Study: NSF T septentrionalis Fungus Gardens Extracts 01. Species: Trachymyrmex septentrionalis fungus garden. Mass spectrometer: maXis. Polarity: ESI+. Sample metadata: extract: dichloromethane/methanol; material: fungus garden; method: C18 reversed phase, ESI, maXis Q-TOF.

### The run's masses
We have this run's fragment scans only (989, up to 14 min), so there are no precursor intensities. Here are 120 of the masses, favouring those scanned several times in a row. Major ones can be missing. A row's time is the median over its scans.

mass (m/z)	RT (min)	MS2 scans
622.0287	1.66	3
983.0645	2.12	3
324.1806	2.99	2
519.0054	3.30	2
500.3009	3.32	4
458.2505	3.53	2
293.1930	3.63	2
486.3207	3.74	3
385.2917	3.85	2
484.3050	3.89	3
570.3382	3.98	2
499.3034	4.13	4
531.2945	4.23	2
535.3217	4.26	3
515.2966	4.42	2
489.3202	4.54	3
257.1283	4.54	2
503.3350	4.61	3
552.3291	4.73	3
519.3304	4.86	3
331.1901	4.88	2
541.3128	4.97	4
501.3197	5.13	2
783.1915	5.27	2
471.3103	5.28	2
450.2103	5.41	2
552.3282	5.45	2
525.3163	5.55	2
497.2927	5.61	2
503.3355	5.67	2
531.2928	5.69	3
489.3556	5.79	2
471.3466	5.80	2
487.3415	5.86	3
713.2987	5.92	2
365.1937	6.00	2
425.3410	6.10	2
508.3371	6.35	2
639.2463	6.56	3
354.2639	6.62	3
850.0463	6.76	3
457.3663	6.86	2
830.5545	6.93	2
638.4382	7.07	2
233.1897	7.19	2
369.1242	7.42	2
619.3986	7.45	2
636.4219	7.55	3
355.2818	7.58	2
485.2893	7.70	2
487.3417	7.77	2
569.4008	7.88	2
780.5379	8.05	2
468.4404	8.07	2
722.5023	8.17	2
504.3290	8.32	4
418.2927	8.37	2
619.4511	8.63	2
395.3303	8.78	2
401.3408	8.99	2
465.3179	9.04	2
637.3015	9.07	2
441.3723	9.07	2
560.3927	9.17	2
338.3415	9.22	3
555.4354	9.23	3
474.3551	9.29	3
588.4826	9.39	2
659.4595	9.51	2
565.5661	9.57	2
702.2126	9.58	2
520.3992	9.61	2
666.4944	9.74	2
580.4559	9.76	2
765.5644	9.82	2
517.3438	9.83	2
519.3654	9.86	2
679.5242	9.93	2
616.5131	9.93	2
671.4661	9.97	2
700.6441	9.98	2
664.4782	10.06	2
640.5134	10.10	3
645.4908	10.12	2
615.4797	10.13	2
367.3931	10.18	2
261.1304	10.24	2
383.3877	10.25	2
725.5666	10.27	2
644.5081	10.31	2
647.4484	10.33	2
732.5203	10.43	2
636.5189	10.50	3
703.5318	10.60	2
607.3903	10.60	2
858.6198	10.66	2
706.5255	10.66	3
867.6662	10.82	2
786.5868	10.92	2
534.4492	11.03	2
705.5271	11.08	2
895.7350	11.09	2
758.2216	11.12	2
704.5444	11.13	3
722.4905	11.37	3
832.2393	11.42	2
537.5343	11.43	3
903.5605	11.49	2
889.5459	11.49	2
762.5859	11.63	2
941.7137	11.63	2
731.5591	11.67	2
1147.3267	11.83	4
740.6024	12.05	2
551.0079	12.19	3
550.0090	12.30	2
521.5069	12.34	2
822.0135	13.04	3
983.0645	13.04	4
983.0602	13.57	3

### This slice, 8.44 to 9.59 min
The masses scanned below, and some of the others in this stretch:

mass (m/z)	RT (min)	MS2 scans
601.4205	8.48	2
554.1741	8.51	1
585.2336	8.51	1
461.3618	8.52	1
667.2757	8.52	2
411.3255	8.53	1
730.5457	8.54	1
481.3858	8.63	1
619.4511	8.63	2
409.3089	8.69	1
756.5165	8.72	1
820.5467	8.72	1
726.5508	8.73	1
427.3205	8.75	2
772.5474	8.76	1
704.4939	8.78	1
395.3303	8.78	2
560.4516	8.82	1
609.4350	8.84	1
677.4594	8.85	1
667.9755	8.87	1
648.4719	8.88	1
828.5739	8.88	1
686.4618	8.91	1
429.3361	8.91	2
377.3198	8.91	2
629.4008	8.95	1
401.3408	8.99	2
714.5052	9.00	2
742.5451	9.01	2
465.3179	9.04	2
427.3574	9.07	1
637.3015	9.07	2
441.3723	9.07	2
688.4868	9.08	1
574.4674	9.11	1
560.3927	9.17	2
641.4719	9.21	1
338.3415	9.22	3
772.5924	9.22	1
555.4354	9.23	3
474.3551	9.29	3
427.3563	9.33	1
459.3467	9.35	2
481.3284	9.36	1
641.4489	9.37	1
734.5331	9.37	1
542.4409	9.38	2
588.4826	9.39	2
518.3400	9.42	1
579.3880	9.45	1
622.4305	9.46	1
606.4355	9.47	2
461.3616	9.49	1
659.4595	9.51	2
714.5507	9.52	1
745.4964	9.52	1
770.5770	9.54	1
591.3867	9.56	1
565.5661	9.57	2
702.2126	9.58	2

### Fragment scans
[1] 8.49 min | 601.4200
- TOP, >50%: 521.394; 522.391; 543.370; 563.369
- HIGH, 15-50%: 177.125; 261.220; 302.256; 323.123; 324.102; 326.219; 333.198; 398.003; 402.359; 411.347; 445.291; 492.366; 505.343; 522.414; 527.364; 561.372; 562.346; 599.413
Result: Candidate ion formulas, none certain: C35H57N2O6+, score 0.18.

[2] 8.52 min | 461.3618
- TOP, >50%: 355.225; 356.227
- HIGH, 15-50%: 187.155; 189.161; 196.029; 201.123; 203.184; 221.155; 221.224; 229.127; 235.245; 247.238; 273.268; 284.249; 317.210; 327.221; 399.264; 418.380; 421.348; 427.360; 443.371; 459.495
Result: Tentative composition C29H49O4+.

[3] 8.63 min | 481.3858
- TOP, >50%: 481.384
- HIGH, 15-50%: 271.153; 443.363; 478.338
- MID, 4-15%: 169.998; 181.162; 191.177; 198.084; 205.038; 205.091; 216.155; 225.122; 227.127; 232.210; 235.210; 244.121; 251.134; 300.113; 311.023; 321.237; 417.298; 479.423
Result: Tentative composition C27H54NaO5+. Another ion of the same compound would help confirm this.

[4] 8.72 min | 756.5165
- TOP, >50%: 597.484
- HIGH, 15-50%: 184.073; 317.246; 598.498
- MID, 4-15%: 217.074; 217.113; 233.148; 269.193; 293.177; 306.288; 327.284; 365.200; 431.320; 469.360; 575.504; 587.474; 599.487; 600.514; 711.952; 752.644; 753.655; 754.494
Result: Tentative composition C41H75NO9P+.
Peak formulas, by exact mass:
  600.514 C35H71NO4P+ (C6H4O5 lost)
  598.498 C35H69NO4P+ (C6H6O5 lost)
  575.504 C37H67O4+ (C4H8NO5P lost)
  317.246 C21H33O2+
  184.073 C5H15NO4P+

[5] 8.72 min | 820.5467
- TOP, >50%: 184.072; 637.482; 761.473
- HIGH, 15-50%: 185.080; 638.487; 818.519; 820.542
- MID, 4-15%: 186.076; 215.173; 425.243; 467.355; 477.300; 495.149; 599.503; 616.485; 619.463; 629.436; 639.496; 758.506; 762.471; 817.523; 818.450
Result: Tentative composition C44H80NNaO9P+.
Peak formulas, by exact mass:
  820.542 C44H80NNaO9P+ precursor
  762.471 C40H70NNaO9P+ (C4H10 lost)
  761.473 C41H71NaO9P+ (C3H9N lost)
  758.506 C42H74NNaO7P+ (C2H6O2 lost)
  638.487 C35H70NNaO5P+ (C9H10O4 lost)
  185.080 C9H13O4+

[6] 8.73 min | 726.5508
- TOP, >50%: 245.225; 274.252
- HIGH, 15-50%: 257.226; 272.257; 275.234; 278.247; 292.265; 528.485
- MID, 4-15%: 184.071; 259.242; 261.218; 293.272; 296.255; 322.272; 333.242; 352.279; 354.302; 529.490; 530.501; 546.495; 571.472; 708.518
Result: A weak lead: HexCer 35:3;O3, C41H75NO9, [M+H]+.
Peak formulas, by exact mass:
  333.242 C21H33O3+
  292.265 C19H34NO+
  278.247 C18H32NO+
  274.252 C19H32N+
  272.257 C16H34NO2+
  259.242 C19H31+
  257.226 C19H29+
  245.225 C18H29+

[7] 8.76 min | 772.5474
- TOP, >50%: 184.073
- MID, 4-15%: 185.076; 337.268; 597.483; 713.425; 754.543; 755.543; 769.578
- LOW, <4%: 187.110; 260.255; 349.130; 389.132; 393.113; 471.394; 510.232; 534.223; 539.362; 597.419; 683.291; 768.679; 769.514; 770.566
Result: Likely the lipid PC 34:3;O (C42H78NO9P, [M+H]+).
Peak formulas, by exact mass:
  597.483 C32H70O7P+ (C10H9NO2 lost)
  184.073 C5H15NO4P+

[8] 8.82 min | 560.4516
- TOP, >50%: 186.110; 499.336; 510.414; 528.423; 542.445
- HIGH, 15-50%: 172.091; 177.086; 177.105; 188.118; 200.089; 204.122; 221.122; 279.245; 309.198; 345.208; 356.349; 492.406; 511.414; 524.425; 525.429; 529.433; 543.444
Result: Tentative composition C31H62NO7+.

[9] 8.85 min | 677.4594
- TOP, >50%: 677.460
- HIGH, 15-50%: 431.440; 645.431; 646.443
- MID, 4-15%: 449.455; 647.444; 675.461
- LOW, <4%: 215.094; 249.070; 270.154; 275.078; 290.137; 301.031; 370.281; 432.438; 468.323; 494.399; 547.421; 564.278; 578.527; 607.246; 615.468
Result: Tentative composition C37H66NaO9+.
Peak formulas, by exact mass:
  677.460 C37H66NaO9+ precursor
  646.443 C36H63NaO8+•
  645.431 C36H62NaO8+ (CH4O lost)
  547.421 C30H59O8+ (C7H7NaO lost)

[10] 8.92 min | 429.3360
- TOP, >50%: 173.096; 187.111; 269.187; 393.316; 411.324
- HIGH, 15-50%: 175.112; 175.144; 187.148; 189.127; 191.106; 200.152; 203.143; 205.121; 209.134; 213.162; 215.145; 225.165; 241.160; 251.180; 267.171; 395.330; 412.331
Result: Likely formula C28H44O3 ([M+H]+, ion C28H45O3+).
Peak formulas, by exact mass:
  411.324 C28H43O2+ (H2O lost)
  393.316 C28H41O+ (2 H2O lost)
  203.143 C14H19O+
  191.106 C12H15O2+
  189.127 C13H17O+
  187.148 C14H19+
  187.111 C13H15O+
  175.112 C12H15O+
  173.096 C12H13O+

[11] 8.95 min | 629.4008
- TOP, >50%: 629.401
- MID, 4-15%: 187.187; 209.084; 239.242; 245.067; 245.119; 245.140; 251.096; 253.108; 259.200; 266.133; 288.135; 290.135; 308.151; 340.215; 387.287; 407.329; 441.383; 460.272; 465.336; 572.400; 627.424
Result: Tentative composition C35H58NaO8+. Another ion of the same compound would help confirm this.

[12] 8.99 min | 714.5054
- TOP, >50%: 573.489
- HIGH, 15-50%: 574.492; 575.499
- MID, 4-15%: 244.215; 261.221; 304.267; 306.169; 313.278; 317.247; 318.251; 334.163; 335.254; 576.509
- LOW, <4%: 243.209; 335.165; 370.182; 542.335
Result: Lipid: PE 34:3 (C39H72NO8P, [M+H]+).
Peak formulas, by exact mass:
  573.489 C37H65O4+ (C2H8NO4P lost)
  334.163 C11H29NO8P+
  317.247 C21H33O2+
  306.169 C17H24NO4+
  261.221 C18H29O+

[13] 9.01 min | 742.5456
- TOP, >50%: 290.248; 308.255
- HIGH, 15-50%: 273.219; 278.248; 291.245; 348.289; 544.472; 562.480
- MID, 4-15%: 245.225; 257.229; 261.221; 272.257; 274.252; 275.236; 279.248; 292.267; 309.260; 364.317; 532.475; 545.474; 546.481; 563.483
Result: Lipid HexCer 35:3;O4 (C41H75NO10, [M+H]+); chains and positions are not fixed.
Peak formulas, by exact mass:
  546.481 C39H62O+•
  544.472 C35H62NO3+ (C6H14O7 lost)
  348.289 C22H38NO2+
  290.248 C19H32NO+
  278.248 C18H32NO+
  275.236 C19H31O+
  274.252 C19H32N+
  272.257 C16H34NO2+
  261.221 C18H29O+

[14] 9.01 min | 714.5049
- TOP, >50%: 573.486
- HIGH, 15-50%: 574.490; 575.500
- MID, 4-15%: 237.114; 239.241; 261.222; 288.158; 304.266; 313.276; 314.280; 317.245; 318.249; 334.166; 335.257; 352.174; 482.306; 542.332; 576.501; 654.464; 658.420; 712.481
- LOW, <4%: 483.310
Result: Fragments are those of a phosphatidylethanolamine. Mass fits PE 34:3, C39H72NO8P, as [M+H]+.
Peak formulas, by exact mass:
  573.486 C37H65O4+ (C2H8NO4P lost)
  335.257 C21H35O3+
  261.222 C18H29O+

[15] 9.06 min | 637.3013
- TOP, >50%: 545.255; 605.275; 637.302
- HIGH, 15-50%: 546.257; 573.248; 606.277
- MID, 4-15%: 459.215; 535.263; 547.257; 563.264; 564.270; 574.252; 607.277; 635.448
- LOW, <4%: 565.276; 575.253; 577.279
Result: Likely formula C37H40N4O6 ([M+H]+, ion C37H41N4O6+). Class: Tetrapyrroles and derivatives.
Chance of each structure for C37H40N4O6 [M+H]+:
  C=Cc1c(C)c2cc3[nH]c(cc4nc(c(CC(=O)OC)c5nc(cc1[nH]2)C(C)=C5C(=O)OC)C(CCC(=O)OC)C4C)c(C)c3C=C: 0.33
  C=Cc1cc2cc3[nH]c(cc4nc(cc5nc(cc1[nH]2)C(C)=C5CCC(=O)OC)C(CCC(=O)OC)=C4C)c(C)c3CCC(=O)OC: 0.03
  none of these: 0.64
Peak formulas, by exact mass:
  637.302 C37H41N4O6+ precursor
  605.275 C36H37N4O5+ (CH4O lost)
  573.248 C35H33N4O4+
  563.264 C34H35N4O4+ (C3H6O2 lost)
  545.255 C34H33N4O3+ (C3H8O3 lost)

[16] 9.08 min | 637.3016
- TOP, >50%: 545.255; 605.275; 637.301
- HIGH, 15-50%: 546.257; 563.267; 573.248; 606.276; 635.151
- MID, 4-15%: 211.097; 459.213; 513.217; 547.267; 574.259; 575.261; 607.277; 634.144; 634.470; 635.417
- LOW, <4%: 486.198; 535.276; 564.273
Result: Likely formula C37H40N4O6 ([M+H]+, ion C37H41N4O6+). Class: Tetrapyrroles and derivatives.
Chance of each structure for C37H40N4O6 [M+H]+:
  C=Cc1c(C)c2cc3[nH]c(cc4nc(c(CC(=O)OC)c5nc(cc1[nH]2)C(C)=C5C(=O)OC)C(CCC(=O)OC)C4C)c(C)c3C=C: 0.33
  C=Cc1cc2cc3[nH]c(cc4nc(cc5nc(cc1[nH]2)C(C)=C5CCC(=O)OC)C(CCC(=O)OC)=C4C)c(C)c3CCC(=O)OC: 0.03
  none of these: 0.64
Peak formulas, by exact mass:
  637.301 C37H41N4O6+ precursor
  605.275 C36H37N4O5+ (CH4O lost)
  573.248 C35H33N4O4+
  563.267 C34H35N4O4+ (C3H6O2 lost)
  545.255 C34H33N4O3+ (C3H8O3 lost)
  513.217 C34H29N2O3+

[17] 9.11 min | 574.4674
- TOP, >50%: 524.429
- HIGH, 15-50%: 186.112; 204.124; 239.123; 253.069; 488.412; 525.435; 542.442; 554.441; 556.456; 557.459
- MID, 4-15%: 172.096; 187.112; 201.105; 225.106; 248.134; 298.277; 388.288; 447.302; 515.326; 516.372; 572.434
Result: Neutral losses: H2O to 556.456, CH4O to 542.442.

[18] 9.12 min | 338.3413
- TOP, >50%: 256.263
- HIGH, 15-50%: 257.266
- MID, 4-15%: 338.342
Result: Ion formula C22H44NO+; adduct and structure open.
Chance of each structure for C22H43NO [M+H]+:
  N-cyclohexylhexadecanamide, CCCCCCCCCCCCCCCC(=O)NC1CCCCC1: 0.26
  none of these: 0.74
Peak formulas, by exact mass:
  338.342 C22H44NO+ precursor
  256.263 C16H34NO+ (C6H10 lost)

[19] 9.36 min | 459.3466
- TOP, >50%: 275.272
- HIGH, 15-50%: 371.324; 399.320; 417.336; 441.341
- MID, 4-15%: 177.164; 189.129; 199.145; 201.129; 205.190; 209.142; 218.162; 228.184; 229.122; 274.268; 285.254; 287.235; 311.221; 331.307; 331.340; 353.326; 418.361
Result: Ion formula C29H47O4+; adduct and structure open.

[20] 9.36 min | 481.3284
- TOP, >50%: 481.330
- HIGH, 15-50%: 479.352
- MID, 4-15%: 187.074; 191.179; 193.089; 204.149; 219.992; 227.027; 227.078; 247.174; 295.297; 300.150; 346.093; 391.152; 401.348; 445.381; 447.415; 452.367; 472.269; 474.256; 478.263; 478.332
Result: Ion formula C29H46NaO4+; adduct and structure open. Another ion of the same compound would help confirm this.

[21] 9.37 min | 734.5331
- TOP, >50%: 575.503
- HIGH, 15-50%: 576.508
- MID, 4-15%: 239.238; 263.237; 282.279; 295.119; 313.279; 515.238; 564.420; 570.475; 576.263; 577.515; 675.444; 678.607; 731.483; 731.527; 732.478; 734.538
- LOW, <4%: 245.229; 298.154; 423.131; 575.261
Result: Likely formula C39H73O9P ([M+NH4]+, ion C39H77NO9P+).
Chance of each structure for C39H73O9P [M+NH4]+:
  Phosphatidyl ethanol, CCCCCCC=CCCCCCCCC(=O)OC(COC(=O)CCCCCCCC=CCCCCCCCC)COP(=O)(O)OCCO: 0.13
  none of these: 0.87
Peak formulas, by exact mass:
  734.538 C39H77NO9P+ precursor
  575.503 C37H67O4+
  282.279 C18H36NO+
  263.237 C18H31O+
  239.238 C16H31O+

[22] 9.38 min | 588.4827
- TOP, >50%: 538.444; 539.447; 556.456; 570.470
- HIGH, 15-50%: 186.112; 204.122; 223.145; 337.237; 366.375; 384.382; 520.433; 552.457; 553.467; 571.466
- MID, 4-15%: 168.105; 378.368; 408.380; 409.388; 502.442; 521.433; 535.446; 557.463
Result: Likely formula C33H65NO7 ([M+H]+, ion C33H66NO7+).
Peak formulas, by exact mass:
  570.470 C33H64NO6+ (H2O lost)
  556.456 C32H62NO6+ (CH4O lost)
  538.444 C32H60NO5+
  384.382 C24H50NO2+
  204.122 C9H18NO4+
  186.112 C9H16NO3+

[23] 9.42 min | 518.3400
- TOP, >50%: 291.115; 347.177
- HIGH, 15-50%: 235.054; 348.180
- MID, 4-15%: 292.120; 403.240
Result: Likely formula C30H45O4P ([M+NH4]+, ion C30H49NO4P+).
Chance of each structure for C30H45O4P [M+NH4]+:
  CC(=O)OP(Oc1ccc(C(C)(C)C)cc1C(C)(C)C)Oc1ccc(C(C)(C)C)cc1C(C)(C)C (in silico): 0.20
  none of these: 0.80
Peak formulas, by exact mass:
  403.240 C24H36O3P+ (C6H13NO lost)
  347.177 C20H28O3P+ (C10H21NO lost)
  291.115 C16H20O3P+

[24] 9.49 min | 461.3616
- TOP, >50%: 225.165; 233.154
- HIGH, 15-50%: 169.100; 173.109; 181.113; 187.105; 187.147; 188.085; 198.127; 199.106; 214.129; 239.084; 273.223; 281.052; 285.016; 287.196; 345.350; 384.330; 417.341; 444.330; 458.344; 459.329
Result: Tentative composition C29H49O4+. Much of the strong signal is not assigned to this ion.

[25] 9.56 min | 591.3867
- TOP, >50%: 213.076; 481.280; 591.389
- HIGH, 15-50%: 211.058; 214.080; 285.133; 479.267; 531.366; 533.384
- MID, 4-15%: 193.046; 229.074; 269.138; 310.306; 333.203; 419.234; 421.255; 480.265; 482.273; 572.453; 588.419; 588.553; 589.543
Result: Tentative composition C32H56NaO8+.
Peak formulas, by exact mass:
  591.389 C32H56NaO8+ precursor
  533.384 C32H53O6+
  531.366 C30H52NaO6+ (C2H4O2 lost)
  421.255 C22H38NaO6+ (C10H18O2 lost)
  333.203 C18H30NaO4+
  285.133 C14H21O6+
  269.138 C14H21O5+
  213.076 C10H13O5+
  211.058 C8H12NaO5+
  193.046 C8H10NaO4+

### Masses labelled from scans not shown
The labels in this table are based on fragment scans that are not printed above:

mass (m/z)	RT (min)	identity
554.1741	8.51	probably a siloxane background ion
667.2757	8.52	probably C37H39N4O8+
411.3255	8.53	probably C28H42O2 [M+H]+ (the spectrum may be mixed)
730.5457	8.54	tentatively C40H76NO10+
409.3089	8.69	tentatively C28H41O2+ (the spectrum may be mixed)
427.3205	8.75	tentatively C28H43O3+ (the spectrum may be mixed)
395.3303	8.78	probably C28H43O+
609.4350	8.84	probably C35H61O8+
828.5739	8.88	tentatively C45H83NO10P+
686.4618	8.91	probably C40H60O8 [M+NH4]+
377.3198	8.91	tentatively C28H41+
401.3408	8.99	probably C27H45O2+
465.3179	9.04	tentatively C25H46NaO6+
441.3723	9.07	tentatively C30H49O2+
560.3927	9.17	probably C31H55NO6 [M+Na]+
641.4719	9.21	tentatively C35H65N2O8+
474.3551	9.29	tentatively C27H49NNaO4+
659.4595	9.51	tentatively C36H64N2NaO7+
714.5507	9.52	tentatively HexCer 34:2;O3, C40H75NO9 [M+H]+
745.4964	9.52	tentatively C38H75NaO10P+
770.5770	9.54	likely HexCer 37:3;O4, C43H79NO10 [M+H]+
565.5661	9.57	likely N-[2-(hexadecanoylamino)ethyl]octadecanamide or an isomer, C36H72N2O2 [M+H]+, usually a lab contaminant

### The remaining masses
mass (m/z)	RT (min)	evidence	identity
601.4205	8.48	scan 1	unlabelled
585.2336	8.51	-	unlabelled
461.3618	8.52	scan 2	tentatively C29H49O4+
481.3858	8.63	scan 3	tentatively C27H54NaO5+
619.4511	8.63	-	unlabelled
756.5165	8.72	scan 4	tentatively C41H75NO9P+
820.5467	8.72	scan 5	tentatively C44H80NNaO9P+
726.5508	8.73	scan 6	tentatively HexCer 35:3;O3, C41H75NO9 [M+H]+
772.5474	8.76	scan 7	likely PC 34:3;O, C42H78NO9P [M+H]+
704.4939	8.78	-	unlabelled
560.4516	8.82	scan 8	tentatively C31H62NO7+
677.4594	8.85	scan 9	tentatively C37H66NaO9+
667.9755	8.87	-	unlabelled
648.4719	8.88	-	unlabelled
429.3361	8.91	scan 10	probably C28H44O3 [M+H]+
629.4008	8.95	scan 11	tentatively C35H58NaO8+
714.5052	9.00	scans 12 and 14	PE 34:3, C39H72NO8P [M+H]+
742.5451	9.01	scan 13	HexCer 35:3;O4, C41H75NO10 [M+H]+
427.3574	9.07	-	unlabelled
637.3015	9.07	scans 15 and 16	probably C37H40N4O6 [M+H]+
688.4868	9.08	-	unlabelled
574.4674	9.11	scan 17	unlabelled
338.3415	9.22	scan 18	C22H44NO+
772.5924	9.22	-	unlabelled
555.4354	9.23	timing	probably [M+NH4]+ of the molecule that gives 560.3927 (C31H55NO6)
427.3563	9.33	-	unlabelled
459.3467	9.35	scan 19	probably C29H47O4+
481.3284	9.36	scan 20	probably C29H46NaO4+
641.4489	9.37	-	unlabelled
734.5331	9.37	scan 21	probably C39H73O9P [M+NH4]+
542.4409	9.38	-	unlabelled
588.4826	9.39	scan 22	probably C33H65NO7 [M+H]+
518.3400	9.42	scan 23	probably C30H45O4P [M+NH4]+
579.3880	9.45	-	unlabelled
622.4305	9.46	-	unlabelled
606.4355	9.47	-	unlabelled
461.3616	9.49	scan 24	tentatively C29H49O4+ (the spectrum may be mixed)
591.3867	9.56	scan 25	tentatively C32H56NaO8+
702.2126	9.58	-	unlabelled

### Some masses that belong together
- At 9.17 min, 2 masses probably come from one molecule, C31H55NO6: 560.3927 [M+Na]+ and 555.4354 [M+NH4]+.